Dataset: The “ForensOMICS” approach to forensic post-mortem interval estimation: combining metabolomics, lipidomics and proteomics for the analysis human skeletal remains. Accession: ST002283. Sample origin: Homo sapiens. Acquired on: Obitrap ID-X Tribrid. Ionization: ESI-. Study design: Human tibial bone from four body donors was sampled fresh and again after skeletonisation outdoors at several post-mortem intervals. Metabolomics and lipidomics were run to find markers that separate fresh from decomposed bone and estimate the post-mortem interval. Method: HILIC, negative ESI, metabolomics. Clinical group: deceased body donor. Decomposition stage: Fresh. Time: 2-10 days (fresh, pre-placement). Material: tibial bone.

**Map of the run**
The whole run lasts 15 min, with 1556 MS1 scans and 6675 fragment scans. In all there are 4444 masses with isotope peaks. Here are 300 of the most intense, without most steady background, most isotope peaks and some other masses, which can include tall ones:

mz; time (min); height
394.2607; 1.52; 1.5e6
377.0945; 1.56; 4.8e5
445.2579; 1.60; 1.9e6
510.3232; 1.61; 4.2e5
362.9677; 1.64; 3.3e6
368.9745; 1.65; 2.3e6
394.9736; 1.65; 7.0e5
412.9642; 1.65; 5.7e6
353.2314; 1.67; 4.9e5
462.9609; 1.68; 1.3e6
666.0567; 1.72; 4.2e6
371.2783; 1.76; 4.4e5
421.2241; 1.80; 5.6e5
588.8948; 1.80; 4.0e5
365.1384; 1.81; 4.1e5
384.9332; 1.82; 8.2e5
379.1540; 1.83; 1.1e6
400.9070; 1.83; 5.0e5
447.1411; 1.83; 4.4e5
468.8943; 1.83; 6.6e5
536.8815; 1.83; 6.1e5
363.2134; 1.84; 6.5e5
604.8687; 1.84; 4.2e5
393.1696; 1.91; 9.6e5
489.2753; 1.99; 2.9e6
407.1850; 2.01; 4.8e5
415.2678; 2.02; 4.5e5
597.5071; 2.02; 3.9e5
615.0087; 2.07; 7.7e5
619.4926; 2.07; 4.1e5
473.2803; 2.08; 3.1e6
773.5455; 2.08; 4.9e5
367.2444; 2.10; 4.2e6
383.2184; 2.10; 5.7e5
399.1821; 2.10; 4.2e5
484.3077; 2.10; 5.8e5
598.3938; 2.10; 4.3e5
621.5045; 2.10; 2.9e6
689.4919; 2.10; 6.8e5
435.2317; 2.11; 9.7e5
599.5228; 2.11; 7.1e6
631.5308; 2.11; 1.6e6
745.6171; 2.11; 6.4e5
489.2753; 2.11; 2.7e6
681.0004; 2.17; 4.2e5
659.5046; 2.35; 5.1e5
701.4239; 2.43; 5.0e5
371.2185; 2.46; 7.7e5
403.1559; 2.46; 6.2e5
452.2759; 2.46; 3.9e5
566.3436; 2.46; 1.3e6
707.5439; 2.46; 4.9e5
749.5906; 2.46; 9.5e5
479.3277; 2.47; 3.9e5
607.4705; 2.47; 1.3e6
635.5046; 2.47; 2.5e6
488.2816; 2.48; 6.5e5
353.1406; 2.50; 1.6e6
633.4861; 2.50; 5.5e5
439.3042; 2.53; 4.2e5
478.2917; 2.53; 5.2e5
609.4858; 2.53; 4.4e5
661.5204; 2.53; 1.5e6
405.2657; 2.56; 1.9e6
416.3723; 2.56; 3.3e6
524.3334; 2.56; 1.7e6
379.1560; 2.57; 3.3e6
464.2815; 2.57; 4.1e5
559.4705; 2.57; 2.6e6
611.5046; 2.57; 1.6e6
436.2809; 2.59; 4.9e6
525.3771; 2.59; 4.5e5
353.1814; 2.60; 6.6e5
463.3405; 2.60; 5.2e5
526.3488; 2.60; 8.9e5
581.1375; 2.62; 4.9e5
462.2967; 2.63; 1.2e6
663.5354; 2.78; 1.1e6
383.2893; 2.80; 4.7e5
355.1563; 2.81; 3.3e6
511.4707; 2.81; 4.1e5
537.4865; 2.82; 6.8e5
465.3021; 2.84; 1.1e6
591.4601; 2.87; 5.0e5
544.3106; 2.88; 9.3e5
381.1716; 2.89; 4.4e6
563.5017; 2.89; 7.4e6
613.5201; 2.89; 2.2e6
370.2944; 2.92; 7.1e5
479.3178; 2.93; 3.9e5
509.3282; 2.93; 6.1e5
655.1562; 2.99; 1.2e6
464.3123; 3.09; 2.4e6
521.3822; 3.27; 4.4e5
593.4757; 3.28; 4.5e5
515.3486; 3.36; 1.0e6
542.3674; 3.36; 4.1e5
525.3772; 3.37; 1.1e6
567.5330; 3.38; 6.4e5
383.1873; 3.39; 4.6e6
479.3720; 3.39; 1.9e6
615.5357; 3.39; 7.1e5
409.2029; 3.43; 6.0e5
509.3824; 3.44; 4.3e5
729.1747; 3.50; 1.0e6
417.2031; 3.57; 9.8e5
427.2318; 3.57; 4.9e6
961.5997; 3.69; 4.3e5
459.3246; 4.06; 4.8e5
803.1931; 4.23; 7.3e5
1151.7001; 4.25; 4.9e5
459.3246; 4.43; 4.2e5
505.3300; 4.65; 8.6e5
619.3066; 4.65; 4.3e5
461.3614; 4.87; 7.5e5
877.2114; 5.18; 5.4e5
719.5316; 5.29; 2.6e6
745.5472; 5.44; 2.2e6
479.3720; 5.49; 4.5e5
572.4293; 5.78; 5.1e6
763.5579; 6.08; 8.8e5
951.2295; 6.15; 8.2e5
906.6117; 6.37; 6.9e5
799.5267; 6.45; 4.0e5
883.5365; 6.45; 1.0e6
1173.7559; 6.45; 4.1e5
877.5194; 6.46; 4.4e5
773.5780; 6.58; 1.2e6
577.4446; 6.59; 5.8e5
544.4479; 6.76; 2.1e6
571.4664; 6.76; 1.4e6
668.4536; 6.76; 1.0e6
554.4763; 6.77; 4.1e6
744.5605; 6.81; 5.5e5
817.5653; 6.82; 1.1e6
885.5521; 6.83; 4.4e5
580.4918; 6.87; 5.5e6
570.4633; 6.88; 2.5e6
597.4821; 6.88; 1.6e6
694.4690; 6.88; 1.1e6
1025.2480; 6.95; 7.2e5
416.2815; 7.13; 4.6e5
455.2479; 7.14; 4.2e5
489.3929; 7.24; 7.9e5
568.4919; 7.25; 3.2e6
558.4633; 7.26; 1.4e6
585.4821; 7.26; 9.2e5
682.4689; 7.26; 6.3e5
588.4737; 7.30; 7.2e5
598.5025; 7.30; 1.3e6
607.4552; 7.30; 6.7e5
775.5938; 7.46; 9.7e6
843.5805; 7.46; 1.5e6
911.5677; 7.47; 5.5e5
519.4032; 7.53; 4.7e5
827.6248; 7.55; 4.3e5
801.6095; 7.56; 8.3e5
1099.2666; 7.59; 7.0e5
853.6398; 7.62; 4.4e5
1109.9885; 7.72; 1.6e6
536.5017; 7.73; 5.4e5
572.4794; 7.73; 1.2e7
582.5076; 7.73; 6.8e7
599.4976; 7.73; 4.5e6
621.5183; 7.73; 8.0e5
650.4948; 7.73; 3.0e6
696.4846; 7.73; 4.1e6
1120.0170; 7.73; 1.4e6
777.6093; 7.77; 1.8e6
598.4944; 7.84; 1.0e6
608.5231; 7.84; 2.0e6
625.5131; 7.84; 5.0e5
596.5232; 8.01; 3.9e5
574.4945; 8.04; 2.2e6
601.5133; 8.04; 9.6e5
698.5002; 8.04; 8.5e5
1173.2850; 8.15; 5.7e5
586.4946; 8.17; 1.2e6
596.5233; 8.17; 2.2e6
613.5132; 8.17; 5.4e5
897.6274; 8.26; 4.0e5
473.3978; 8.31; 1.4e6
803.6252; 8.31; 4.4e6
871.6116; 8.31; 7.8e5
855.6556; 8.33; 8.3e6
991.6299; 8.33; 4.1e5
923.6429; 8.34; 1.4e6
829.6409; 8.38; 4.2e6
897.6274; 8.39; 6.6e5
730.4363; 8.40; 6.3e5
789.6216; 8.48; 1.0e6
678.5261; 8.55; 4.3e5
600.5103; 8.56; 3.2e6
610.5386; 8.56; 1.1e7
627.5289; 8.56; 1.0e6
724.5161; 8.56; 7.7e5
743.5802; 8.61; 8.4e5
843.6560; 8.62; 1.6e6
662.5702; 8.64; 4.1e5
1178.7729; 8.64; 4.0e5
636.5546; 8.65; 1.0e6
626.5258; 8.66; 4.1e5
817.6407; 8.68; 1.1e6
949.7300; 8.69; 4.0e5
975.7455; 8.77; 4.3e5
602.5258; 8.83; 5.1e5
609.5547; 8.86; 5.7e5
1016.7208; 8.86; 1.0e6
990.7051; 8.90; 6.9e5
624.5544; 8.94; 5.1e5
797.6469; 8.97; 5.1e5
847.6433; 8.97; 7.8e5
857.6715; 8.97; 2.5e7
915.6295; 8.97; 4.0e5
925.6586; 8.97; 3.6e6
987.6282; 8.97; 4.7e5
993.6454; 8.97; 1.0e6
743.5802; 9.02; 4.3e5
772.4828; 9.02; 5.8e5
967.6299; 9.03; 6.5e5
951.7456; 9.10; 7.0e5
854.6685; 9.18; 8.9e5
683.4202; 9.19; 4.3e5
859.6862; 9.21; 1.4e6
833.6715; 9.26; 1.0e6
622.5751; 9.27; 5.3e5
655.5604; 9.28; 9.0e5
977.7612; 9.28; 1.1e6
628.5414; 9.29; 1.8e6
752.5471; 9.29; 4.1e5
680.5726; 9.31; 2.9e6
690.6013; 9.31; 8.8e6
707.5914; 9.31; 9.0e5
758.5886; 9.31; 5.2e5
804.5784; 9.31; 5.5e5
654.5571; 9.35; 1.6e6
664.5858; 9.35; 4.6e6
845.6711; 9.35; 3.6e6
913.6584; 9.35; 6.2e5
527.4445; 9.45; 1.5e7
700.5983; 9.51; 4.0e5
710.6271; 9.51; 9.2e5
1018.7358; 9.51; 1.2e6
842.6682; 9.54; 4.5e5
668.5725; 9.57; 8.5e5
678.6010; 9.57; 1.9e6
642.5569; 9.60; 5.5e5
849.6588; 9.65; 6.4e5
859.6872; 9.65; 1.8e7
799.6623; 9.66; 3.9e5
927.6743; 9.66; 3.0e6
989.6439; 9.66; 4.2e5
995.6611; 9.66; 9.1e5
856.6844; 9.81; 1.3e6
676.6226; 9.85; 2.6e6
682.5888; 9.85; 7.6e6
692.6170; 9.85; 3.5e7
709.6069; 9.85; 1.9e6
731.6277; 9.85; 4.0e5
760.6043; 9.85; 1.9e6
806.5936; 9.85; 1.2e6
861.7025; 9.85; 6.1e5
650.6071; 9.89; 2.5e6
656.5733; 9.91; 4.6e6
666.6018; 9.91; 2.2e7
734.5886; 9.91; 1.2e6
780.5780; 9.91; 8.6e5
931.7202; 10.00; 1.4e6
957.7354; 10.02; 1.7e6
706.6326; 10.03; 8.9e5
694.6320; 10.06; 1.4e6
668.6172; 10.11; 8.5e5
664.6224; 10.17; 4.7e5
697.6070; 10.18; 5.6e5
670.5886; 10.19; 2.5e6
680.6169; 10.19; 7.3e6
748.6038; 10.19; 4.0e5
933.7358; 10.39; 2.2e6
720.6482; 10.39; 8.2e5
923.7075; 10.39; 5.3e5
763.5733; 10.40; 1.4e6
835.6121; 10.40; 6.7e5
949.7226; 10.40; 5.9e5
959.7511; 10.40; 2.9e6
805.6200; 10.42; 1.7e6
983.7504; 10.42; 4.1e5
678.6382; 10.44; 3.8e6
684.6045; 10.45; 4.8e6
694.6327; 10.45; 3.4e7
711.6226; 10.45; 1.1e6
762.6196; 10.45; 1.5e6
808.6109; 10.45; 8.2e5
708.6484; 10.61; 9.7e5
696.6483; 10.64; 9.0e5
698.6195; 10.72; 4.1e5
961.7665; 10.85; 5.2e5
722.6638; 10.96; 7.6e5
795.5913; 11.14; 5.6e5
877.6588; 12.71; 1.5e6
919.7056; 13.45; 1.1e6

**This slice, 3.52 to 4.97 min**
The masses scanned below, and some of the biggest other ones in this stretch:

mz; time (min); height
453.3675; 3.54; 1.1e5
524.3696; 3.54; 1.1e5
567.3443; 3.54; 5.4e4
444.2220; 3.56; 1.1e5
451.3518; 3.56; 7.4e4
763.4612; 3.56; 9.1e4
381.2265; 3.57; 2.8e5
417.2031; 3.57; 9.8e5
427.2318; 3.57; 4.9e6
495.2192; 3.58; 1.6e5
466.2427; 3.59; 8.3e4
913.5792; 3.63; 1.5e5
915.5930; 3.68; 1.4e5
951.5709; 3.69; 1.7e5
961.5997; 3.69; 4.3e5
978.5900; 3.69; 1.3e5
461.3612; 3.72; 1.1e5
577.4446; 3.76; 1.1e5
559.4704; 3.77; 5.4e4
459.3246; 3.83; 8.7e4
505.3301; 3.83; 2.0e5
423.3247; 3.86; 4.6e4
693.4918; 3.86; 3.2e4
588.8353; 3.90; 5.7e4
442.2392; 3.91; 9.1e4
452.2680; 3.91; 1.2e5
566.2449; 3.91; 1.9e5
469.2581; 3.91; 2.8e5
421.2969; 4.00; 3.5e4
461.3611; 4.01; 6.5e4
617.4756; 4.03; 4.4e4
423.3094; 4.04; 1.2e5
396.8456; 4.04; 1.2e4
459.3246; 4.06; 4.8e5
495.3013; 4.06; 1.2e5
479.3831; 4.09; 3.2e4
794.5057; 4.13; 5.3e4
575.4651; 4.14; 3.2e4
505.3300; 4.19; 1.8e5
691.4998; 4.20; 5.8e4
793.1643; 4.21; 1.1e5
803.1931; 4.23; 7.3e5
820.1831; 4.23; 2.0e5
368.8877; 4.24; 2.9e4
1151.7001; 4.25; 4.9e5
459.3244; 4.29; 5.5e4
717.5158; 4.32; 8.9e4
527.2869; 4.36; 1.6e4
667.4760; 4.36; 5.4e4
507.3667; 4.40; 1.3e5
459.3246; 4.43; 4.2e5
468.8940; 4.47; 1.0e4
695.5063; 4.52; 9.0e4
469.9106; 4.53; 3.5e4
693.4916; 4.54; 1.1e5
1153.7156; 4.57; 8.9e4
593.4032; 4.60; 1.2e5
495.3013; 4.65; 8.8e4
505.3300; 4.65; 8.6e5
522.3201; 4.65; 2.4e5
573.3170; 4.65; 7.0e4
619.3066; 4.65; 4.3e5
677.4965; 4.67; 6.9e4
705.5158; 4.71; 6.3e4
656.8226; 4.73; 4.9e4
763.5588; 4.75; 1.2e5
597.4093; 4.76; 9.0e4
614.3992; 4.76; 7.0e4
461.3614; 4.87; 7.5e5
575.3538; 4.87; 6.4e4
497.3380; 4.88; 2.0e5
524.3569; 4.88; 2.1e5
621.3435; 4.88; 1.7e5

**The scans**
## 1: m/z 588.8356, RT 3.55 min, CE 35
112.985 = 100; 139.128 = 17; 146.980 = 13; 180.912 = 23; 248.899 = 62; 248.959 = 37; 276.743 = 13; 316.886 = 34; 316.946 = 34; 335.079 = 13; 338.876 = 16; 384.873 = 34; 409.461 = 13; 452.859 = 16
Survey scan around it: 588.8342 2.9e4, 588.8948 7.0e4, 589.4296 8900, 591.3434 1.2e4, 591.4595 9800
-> Likely inorganic or metal-containing ion. The spectrum may be mixed.

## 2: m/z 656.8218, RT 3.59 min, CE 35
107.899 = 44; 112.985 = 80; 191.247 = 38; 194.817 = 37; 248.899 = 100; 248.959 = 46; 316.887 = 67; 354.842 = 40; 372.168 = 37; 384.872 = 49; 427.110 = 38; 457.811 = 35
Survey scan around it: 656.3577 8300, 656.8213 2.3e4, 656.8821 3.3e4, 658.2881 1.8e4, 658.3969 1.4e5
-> Likely inorganic or metal-containing ion. The spectrum may be mixed.

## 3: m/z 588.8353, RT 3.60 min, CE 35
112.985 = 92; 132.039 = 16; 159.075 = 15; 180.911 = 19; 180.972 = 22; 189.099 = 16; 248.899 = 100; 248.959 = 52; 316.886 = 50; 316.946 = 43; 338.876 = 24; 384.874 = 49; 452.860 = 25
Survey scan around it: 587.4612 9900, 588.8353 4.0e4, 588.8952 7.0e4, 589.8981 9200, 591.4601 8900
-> Likely inorganic or metal-containing ion. The spectrum may be mixed.

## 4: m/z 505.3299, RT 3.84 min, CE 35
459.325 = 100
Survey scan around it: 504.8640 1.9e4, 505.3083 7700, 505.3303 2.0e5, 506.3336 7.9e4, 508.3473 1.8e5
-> Ion formula probably C33H45O4-. This scan alone may not settle the call.
Fragment ions:
459.325 C32H43O2- (loss of CH2O2)

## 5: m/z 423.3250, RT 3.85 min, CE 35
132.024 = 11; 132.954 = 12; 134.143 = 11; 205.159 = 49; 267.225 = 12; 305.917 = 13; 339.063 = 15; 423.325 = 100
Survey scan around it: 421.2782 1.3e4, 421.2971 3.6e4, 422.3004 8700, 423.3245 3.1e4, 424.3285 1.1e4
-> Ion formula probably C29H43O2-.

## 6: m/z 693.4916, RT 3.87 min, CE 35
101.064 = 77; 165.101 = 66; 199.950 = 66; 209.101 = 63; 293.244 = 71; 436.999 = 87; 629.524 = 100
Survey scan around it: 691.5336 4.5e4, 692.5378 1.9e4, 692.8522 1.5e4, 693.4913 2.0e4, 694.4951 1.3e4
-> Ion formula probably C38H68F3O7-. This ion alone may not settle the call. Some main peaks are unassigned, so the spectrum may be mixed.

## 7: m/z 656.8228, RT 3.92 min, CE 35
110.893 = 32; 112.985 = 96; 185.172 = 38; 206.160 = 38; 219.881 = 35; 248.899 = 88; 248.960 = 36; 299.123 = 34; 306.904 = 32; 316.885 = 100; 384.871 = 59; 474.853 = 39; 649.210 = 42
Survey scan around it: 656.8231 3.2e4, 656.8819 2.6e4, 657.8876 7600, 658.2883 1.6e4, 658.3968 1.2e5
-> Likely inorganic or metal-containing ion.

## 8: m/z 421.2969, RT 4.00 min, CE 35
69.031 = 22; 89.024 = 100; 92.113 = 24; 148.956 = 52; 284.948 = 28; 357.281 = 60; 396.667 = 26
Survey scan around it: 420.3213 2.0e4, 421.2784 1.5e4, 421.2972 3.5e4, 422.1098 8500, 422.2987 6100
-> Mass differences fit CH2O2 + H2O to 357.281.

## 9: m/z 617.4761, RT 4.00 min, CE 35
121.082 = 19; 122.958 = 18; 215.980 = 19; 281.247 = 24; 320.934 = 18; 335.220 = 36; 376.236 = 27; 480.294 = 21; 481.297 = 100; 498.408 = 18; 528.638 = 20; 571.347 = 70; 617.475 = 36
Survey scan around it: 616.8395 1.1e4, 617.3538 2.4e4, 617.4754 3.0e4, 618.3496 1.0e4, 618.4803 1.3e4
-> The ion is C36H66NaO6-. This ion alone may not settle the call. Some main peaks are unassigned, so the spectrum may be mixed. The spectrum may be mixed.

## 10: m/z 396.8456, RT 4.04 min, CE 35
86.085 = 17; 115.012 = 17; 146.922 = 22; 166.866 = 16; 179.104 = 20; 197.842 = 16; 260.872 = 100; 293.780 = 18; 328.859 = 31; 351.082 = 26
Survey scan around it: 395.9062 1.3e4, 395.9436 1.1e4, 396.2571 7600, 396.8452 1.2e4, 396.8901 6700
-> Likely inorganic or metal-containing ion. The spectrum may be mixed.

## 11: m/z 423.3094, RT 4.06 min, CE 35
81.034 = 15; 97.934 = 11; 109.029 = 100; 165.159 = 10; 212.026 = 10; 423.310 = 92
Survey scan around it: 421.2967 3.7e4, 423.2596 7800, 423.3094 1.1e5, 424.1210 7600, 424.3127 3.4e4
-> Ion formula probably C25H43O5-. This scan alone may not settle the call.
Fragment ions:
81.034 C5H5O-
109.029 C6H5O2-
423.310 C25H43O5- precursor

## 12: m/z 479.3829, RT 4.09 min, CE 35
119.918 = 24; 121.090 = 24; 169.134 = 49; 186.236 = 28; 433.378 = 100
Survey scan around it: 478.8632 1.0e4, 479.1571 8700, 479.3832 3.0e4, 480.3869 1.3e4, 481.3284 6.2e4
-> Formula candidates: C28H51N2O4-, score 0.36. Mass differences fit CH2O2 to 433.378.

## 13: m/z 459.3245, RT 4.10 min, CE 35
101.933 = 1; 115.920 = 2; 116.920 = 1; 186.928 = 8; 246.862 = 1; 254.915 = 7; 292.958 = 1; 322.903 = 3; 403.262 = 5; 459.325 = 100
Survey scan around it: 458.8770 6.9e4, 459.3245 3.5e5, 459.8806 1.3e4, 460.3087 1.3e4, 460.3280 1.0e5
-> Ion formula probably C32H43O2-. This ion alone may not settle the call.

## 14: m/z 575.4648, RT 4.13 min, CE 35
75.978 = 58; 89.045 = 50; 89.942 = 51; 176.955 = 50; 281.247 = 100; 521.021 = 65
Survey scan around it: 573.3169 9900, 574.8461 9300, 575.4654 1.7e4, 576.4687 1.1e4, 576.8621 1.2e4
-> Ion formula probably C36H63O5-. This scan alone may not settle the call. Some main peaks are unassigned, so the spectrum may be mixed.

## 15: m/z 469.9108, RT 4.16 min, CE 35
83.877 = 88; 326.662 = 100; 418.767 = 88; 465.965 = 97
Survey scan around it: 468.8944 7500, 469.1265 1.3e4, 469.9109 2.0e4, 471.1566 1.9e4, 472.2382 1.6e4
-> Likely inorganic or metal-containing ion.

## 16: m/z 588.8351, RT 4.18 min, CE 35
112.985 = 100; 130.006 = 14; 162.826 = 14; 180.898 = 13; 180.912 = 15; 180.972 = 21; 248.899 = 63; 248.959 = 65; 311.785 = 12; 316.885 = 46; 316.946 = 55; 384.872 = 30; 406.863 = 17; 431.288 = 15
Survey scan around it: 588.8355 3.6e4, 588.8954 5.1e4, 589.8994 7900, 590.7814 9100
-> Likely inorganic or metal-containing ion. The spectrum may be mixed.

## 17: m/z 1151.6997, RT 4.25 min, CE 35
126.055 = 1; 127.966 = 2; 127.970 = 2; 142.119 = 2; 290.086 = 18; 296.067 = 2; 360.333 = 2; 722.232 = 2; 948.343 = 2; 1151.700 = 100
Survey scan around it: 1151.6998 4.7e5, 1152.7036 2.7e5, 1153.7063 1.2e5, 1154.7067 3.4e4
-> Ion formula probably C57H103N2O21-.
Fragment ions:
126.055 C6H8NO2-
290.086 C11H16NO8-
1151.700 C57H103N2O21- precursor
Structure candidates for C57H104N2O21 [M-H]-, most likely first:
GM3 d18:1/16:0, CCCCCCCCCCCCCC=CC(O)C(COC1OC(CO)C(OC2OC(CO)C(O)C(OC3(C(=O)O)CC(O)C(NC(C)=O)C(C(O)C(O)CO)O3)C2O)C(O)C1O)NC(=O)CCCCCCCCCCCCCCC: 43%
something else: 57%

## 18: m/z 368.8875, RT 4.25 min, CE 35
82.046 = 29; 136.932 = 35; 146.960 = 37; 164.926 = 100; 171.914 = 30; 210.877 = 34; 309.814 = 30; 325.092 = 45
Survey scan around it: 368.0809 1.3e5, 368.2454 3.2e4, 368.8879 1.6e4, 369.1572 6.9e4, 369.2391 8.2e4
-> Likely inorganic or metal-containing ion. The spectrum may be mixed.

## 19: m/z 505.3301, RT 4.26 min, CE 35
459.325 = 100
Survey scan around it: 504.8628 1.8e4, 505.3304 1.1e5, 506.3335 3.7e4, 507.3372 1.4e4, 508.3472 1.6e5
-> The ion is C33H45O4-. This scan alone may not settle the call.
Fragment ions:
459.325 C32H43O2- (loss of CH2O2)

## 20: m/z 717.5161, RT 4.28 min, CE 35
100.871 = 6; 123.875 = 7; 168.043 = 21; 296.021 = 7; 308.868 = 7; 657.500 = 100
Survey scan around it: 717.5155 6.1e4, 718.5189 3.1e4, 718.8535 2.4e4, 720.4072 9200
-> Level 3: SM 32:2;O2 | C37H73N2O6P | [M+HCOO]-. Only the total of carbons and double bonds is known.

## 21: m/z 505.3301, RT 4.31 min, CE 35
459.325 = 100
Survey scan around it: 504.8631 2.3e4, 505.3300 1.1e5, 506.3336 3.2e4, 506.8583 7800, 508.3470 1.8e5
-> The ion is C33H45O4-.
Fragment ions:
459.325 C32H43O2- (loss of CH2O2)

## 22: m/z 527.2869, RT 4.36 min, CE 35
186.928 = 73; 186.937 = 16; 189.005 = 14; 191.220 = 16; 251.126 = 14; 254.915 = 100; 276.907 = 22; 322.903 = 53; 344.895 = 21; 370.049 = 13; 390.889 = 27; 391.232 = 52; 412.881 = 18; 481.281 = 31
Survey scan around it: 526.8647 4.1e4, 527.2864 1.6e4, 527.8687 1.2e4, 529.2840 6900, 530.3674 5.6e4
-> Mass differences fit CH2O2 to 481.281. The spectrum may be mixed.

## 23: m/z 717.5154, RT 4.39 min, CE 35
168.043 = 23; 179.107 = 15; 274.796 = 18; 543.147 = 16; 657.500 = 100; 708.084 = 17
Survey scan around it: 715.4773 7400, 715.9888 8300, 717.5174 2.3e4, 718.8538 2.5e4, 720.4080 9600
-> SM 32:2;O2, C37H73N2O6P, [M+HCOO]-; sphingomyelin by its class-specific fragments.
Fragment ions:
168.043 C4H11NO4P-
179.107 C11H15O2-

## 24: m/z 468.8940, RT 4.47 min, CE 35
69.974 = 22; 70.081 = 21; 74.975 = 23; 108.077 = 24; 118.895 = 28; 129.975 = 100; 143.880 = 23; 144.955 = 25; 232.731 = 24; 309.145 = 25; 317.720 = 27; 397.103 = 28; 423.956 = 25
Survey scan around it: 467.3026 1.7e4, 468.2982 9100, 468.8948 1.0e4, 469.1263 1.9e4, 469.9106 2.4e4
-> Likely inorganic or metal-containing ion. The spectrum may be mixed.

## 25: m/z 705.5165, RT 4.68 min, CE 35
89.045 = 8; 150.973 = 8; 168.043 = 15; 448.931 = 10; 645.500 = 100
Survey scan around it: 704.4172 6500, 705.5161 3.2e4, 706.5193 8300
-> [M+HCOO]- of SM 31:1;O2, C36H73N2O6P (rule-based lipid annotation).
Fragment ions:
168.043 C4H11NO4P-

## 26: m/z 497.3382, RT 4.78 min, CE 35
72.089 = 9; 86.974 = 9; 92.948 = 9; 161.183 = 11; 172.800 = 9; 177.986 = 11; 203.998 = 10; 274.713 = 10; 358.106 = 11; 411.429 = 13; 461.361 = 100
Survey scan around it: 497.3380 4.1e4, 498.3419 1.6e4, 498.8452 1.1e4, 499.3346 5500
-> Ion C29H50ClO4-, likely [M+Cl]- of C29H50O4; structure open. This ion alone may not settle the call.
Fragment ions:
461.361 C29H49O4- (loss of HCl)

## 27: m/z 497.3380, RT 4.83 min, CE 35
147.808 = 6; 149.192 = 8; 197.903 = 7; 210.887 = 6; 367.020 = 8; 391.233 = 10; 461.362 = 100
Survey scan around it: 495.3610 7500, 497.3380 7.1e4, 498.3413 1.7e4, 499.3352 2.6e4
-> Ion C29H50ClO4-, likely [M+Cl]- of C29H50O4; structure open. This ion alone may not settle the call.
Fragment ions:
461.362 C29H49O4- (loss of HCl)

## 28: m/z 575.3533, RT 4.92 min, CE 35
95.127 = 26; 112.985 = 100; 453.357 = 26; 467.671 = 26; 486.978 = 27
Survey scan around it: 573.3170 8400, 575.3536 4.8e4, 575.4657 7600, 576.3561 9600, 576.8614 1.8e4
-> Elutes with scan 26, and together they fit one molecule, C29H50O4, as [M+Cl]- there and [M+CF3COO]- here. The ion is then C31H50F3O6-.
Fragment ions:
112.985 C2F3O2-

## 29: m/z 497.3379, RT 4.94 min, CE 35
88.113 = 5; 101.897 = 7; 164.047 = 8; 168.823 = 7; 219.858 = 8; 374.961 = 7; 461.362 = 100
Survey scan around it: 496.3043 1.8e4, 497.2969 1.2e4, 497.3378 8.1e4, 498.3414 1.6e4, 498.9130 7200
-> Ion C29H50ClO4-, likely [M+Cl]- of C29H50O4; structure open. This ion alone may not settle the call.
Fragment ions:
461.362 C29H49O4- (loss of HCl)

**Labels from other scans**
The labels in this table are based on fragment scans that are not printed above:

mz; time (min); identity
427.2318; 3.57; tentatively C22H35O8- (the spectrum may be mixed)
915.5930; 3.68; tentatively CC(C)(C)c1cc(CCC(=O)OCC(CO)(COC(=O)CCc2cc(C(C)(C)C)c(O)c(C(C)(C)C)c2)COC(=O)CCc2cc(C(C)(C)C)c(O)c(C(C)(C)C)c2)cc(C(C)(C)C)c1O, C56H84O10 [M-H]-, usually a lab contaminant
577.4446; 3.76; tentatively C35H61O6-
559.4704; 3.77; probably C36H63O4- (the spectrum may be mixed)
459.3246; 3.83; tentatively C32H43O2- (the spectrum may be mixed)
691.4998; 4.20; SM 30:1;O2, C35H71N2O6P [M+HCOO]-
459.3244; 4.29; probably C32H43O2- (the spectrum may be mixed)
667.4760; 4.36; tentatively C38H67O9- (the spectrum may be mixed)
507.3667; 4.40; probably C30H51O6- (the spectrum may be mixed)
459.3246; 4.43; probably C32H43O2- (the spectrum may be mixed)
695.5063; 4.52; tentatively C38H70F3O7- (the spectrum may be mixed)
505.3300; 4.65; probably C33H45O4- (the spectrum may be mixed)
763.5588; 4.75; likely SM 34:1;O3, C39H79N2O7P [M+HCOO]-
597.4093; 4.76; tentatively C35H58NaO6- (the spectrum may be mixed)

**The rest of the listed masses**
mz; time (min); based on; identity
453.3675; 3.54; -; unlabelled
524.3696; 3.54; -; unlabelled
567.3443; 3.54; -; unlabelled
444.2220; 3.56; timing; probably [M+NO3]- of the molecule that gives 427.2318 (tentatively C21H34O6)
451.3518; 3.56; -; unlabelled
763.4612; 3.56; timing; probably [2M-H]- of the molecule that gives 427.2318 (tentatively C21H34O6)
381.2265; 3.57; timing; probably [M-H]- of the molecule that gives 427.2318 (tentatively C21H34O6)
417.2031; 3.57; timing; probably [M+Cl]- of the molecule that gives 427.2318 (tentatively C21H34O6)
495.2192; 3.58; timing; probably [M+HCOO+HCOONa]- of the molecule that gives 427.2318 (tentatively C21H34O6)
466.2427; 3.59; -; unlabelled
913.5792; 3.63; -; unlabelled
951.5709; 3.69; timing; probably [M+Cl]- of the molecule that gives 915.5930 (C56H84O10), usually a lab contaminant
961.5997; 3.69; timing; probably [M+HCOO]- of the molecule that gives 915.5930 (C56H84O10), usually a lab contaminant
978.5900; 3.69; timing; probably [M+NO3]- of the molecule that gives 915.5930 (C56H84O10), usually a lab contaminant
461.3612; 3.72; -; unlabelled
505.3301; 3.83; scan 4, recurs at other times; tentatively C33H45O4- (perhaps background, or a peak's tail)
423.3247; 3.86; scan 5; tentatively C29H43O2-
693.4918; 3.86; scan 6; tentatively C38H68F3O7- (the spectrum may be mixed)
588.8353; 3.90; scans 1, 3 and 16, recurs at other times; probably an inorganic or metal-containing ion (perhaps background, or a peak's tail)
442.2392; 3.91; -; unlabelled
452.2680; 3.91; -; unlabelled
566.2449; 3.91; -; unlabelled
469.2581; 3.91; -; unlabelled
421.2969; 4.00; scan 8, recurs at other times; unlabelled (perhaps background, or a peak's tail)
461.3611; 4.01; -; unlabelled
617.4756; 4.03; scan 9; probably C36H66NaO6- (the spectrum may be mixed)
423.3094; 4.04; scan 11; tentatively C25H43O5-
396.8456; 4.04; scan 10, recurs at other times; probably an inorganic or metal-containing ion (perhaps background, or a peak's tail)
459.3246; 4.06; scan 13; tentatively C32H43O2-
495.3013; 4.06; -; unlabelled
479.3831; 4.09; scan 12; unlabelled
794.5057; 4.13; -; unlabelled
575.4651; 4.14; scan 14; tentatively C36H63O5- (the spectrum may be mixed)
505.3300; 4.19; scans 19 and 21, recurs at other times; probably C33H45O4- (perhaps background, or a peak's tail)
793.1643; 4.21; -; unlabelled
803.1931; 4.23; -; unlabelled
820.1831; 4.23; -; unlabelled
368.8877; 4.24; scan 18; probably an inorganic or metal-containing ion
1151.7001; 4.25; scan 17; tentatively C57H103N2O21-
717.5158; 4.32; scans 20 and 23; SM 32:2;O2, C37H73N2O6P [M+HCOO]-
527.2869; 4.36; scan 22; unlabelled
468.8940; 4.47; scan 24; probably an inorganic or metal-containing ion
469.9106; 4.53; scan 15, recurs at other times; probably an inorganic or metal-containing ion (perhaps background, or a peak's tail)
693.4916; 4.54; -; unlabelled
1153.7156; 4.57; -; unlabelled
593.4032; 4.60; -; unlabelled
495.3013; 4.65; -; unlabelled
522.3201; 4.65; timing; probably [M+NO3]- of the molecule that gives 505.3300 (C32H44O2)
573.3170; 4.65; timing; probably [M+HCOO+HCOONa]- of the molecule that gives 505.3300 (C32H44O2)
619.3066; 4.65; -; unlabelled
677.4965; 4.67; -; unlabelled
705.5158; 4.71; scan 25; SM 31:1;O2, C36H73N2O6P [M+HCOO]-
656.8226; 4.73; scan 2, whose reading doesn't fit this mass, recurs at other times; unlabelled (perhaps background, or a peak's tail)
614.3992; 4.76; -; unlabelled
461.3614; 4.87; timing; probably [M-H]- of the molecule that gives 497.3380 (C29H50O4)
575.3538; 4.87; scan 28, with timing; probably [M+CF3COO]- of the molecule that gives 497.3380 (C29H50O4)
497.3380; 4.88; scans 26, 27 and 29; probably C29H50O4 [M+Cl]-
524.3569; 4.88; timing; probably [M+NO3]- of the molecule that gives 497.3380 (C29H50O4)
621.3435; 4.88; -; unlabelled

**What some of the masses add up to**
- At 3.57 min, 6 masses probably come from one molecule, C21H34O6: 427.2318 [M+HCOO]-, 381.2265 [M-H]-, 417.2031 [M+Cl]-, 444.2220 [M+NO3]-, 495.2192 [M+HCOO+HCOONa]- and 763.4612 [2M-H]-.
- At 3.68 min, 4 masses probably come from one molecule, tentatively CC(C)(C)c1cc(CCC(=O)OCC(CO)(COC(=O)CCc2cc(C(C)(C)C)c(O)c(C(C)(C)C)c2)COC(=O)CCc2cc(C(C)(C)C)c(O)c(C(C)(C)C)c2)cc(C(C)(C)C)c1O (C56H84O10), usually a lab contaminant: 915.5930 [M-H]-, 961.5997 [M+HCOO]-, 951.5709 [M+Cl]- and 978.5900 [M+NO3]-.
- At 4.65 min, 3 masses probably come from one molecule, C32H44O2: 505.3300 [M+HCOO]-, 522.3201 [M+NO3]- and 573.3170 [M+HCOO+HCOONa]-.
- At 4.88 min, 4 masses probably come from one molecule, C29H50O4: 497.3380 [M+Cl]-, 461.3614 [M-H]-, 524.3569 [M+NO3]- and 575.3538 [M+CF3COO]-.